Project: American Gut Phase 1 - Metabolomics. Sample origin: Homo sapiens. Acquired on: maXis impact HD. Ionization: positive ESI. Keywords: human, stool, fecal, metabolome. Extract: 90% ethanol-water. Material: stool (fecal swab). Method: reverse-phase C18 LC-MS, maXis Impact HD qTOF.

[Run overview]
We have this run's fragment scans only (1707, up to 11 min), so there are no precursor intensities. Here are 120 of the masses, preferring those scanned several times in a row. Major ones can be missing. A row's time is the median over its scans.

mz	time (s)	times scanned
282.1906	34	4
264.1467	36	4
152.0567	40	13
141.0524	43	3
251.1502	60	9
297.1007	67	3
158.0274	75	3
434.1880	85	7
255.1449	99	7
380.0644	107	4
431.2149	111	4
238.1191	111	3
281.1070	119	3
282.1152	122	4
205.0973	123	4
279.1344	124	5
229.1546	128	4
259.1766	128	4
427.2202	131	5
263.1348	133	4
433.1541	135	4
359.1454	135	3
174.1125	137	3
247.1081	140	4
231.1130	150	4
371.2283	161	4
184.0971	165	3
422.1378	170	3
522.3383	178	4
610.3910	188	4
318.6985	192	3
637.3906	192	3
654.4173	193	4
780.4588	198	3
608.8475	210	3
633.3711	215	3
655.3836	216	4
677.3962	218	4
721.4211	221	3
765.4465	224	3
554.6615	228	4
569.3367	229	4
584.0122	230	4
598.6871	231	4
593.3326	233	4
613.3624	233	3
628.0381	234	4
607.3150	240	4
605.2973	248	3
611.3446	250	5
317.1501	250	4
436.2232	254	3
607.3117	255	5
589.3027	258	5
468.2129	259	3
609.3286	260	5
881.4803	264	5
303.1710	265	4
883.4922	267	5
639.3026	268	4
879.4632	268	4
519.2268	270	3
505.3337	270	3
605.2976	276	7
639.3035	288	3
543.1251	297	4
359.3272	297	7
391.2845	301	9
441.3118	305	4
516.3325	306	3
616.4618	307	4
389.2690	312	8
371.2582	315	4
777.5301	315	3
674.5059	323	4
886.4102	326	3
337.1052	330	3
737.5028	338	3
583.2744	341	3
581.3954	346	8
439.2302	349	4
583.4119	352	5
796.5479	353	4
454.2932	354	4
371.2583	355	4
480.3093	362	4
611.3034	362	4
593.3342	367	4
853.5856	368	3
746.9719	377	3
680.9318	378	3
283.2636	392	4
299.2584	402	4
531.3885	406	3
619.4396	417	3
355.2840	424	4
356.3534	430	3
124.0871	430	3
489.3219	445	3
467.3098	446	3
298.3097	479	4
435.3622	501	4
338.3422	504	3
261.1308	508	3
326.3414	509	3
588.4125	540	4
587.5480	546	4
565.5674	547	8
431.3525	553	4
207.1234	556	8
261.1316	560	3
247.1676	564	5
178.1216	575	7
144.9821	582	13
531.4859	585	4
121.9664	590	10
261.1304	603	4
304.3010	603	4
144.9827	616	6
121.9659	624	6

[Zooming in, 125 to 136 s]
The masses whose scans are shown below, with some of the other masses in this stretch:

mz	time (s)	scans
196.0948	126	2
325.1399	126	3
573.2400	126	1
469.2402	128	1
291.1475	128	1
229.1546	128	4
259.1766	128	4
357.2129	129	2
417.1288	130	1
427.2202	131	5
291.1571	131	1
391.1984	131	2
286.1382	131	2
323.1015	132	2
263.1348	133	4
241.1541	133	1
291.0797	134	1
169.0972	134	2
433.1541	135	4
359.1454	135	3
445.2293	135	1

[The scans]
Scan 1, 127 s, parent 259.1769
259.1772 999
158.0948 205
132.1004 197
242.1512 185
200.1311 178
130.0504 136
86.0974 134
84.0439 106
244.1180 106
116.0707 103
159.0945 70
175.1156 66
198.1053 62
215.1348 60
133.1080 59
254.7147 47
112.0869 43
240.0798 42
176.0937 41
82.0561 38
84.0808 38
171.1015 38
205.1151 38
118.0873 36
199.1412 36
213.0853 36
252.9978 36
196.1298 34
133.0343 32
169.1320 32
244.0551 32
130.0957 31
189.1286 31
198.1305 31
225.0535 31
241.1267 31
Best ion formula, uncertain: C11H23N4O3+. This scan alone may not settle the call.

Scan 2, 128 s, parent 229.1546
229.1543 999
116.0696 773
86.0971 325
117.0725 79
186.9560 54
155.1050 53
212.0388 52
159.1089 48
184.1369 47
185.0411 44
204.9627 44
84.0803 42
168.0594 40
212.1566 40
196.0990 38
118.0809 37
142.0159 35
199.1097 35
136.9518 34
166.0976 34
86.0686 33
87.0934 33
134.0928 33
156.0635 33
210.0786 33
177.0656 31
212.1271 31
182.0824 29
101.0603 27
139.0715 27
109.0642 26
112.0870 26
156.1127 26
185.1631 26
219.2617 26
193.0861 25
Likely formula C11H20N2O3 ([M+H]+, ion C11H21N2O3+). Likely class: Carboxylic acids and derivatives.
Possible structures for C11H20N2O3 [M+H]+ (probability):
- H-Ile-Pro-OH, CCC(C)C(N)C(=O)N1CCCC1C(=O)O (0.22)
- Leucylproline, CC(C)CC(N)C(=O)N1CCCC1C(=O)O (0.04)
- not listed (0.74)
Peaks:
- 229.1543: C11H21N2O3+ precursor
- 116.0696: C5H10NO2+
- 86.0971: C5H12N+
- 84.0803: C5H10N+

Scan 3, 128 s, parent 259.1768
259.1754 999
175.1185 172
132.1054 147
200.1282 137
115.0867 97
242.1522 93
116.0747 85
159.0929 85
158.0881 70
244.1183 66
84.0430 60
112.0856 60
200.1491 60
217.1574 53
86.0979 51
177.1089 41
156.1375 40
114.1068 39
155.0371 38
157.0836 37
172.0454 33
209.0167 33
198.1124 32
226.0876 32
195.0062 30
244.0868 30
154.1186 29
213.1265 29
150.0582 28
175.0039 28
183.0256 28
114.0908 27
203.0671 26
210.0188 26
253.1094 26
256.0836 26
Likely formula C11H22N4O3 ([M+H]+, ion C11H23N4O3+).

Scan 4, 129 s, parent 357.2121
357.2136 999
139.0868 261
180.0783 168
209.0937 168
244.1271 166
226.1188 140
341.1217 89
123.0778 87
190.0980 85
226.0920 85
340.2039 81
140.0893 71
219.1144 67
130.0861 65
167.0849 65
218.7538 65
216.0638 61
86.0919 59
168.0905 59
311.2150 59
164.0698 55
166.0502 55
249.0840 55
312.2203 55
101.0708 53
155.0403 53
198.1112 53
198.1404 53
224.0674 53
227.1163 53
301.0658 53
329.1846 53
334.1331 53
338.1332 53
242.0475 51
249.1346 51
Small ions: 139.0868 C7H11N2O+, 130.0861 C6H12NO2+, 101.0708 C4H9N2O+.

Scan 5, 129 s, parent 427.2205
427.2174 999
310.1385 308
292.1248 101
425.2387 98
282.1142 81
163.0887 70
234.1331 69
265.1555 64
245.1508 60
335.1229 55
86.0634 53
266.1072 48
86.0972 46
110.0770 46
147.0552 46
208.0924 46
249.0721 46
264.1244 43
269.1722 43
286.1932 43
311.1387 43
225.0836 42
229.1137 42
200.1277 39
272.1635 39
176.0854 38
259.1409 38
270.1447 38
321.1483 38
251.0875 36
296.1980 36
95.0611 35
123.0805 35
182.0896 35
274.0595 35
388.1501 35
Small ions: 123.0805 C8H11O+.

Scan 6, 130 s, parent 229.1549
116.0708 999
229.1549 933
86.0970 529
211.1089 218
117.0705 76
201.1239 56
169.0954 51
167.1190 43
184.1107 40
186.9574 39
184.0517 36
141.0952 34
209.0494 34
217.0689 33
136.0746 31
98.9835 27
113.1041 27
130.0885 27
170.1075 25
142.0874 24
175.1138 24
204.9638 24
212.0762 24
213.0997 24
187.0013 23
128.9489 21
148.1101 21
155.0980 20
Likely formula C11H20N2O3 ([M+H]+, ion C11H21N2O3+). Likely class: Carboxylic acids and derivatives. This scan alone may not settle the call.
Peaks:
- 229.1549: C11H21N2O3+ precursor
- 201.1239: C9H17N2O3+ (C2H4 lost)
- 117.0705: C9H9+
- 116.0708: C5H10NO2+
- 86.0970: C5H12N+

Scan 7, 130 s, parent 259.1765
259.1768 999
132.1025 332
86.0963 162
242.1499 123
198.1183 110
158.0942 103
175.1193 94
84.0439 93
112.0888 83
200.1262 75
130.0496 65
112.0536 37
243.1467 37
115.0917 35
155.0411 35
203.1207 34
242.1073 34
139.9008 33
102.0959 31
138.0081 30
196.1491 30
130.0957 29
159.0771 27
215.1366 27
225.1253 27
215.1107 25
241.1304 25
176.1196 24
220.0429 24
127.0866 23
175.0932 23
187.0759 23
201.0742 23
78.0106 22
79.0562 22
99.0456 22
Likely formula C11H22N4O3 ([M+H]+, ion C11H23N4O3+). This scan alone may not settle the call.
Peaks:
- 259.1768: C11H23N4O3+ precursor
- 242.1499: C11H20N3O3+ (NH3 lost)
- 175.1193: C6H15N4O2+ (C5H8O lost)
- 159.0771: C6H11N2O3+
- 132.1025: C6H14NO2+
- 130.0496: C5H8NO3+
- 127.0866: C6H11N2O+
- 86.0963: C5H12N+
- 84.0439: C4H6NO+

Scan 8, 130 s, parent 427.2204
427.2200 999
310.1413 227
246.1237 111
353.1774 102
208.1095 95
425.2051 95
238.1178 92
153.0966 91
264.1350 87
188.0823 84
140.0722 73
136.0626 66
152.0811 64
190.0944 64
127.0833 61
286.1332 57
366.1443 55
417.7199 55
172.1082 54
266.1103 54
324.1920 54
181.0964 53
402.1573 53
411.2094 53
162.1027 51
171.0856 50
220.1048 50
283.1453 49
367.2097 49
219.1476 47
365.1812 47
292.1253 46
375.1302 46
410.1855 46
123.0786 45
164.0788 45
Small ions: 172.1082 C7H14N3O2+, 162.1027 C9H12N3+.

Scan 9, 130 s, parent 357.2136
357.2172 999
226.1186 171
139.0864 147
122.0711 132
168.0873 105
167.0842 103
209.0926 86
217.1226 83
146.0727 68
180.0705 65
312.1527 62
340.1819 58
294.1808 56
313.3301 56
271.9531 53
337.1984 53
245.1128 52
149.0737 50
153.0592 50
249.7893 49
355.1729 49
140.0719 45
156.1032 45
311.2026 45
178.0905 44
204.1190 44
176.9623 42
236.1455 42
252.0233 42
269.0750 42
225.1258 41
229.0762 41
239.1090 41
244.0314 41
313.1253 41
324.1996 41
Small ions: 139.0864 C7H11N2O+, 122.0711 C6H8N3+. Candidate ion formulas, none certain: C16H29N4O5+ 0.12.

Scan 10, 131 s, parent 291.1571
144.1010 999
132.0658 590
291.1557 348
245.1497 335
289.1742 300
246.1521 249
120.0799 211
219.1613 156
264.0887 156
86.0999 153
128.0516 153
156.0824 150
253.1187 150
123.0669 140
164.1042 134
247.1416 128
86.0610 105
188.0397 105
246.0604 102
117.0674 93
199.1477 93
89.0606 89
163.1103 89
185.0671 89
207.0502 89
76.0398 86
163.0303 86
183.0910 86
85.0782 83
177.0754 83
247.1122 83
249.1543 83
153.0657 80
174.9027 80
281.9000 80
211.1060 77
Small ions: 132.0658 C5H10NO3+, 123.0669 C5H7N4+.

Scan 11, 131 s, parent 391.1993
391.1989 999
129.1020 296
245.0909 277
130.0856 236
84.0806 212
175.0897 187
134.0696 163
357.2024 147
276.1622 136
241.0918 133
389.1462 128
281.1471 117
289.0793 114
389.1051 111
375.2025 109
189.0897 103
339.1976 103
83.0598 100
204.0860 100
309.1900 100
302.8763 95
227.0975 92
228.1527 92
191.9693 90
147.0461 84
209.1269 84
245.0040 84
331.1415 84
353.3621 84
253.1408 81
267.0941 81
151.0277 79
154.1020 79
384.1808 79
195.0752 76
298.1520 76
Best ion formula, uncertain: C19H27N4O5+. This scan alone may not settle the call.

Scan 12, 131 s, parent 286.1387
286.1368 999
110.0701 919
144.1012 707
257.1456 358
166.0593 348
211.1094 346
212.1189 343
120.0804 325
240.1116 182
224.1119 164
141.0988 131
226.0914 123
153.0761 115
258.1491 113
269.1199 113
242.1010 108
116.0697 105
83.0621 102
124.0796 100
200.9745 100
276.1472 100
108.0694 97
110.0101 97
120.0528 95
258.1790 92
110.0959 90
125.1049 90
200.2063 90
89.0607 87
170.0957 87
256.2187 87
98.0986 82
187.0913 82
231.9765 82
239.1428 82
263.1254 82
Small ions: 153.0761 C5H13O5+, 120.0804 C8H10N+.

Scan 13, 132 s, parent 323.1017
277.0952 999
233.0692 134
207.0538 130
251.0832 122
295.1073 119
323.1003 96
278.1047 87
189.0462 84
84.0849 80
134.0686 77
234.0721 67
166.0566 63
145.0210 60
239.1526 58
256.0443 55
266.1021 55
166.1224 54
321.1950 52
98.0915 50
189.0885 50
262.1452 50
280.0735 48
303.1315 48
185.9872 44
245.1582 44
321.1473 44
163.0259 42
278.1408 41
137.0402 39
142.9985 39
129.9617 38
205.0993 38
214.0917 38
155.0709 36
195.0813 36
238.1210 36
Best ion formula, uncertain: C18H15N2O4+. This scan alone may not settle the call.

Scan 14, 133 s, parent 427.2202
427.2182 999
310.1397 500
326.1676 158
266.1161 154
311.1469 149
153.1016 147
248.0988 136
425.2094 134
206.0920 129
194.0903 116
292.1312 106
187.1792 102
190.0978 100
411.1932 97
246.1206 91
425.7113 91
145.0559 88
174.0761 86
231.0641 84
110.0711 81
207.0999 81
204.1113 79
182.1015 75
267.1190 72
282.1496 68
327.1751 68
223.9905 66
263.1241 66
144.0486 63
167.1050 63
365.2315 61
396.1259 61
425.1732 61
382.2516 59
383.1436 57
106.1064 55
Small ions: 174.0761 C7H12NO4+, 110.0711 C5H8N3+.

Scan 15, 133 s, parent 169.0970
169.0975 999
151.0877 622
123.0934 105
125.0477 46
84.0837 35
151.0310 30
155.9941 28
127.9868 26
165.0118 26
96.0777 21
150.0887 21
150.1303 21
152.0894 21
Best ion formula, uncertain: C8H13N2O2+. May be an in-source fragment.

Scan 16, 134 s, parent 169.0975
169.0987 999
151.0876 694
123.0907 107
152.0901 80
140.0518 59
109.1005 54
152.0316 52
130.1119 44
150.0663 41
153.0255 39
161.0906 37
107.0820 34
Mass differences fit H2O to 151.0876, CH2O2 to 123.0907.

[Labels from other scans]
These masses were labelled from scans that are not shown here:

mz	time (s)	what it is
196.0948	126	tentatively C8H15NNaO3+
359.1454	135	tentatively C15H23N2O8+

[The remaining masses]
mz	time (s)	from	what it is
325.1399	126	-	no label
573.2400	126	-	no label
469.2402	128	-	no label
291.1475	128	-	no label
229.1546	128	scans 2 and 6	probably C11H20N2O3 [M+H]+
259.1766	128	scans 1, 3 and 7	probably C11H22N4O3 [M+H]+
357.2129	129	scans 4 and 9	no label
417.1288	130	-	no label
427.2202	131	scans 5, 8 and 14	no label
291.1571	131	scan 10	no label
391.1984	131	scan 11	tentatively C19H27N4O5+
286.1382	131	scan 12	no label
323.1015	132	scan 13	tentatively C18H15N2O4+
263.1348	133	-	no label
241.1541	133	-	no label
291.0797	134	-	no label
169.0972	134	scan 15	tentatively C8H13N2O2+
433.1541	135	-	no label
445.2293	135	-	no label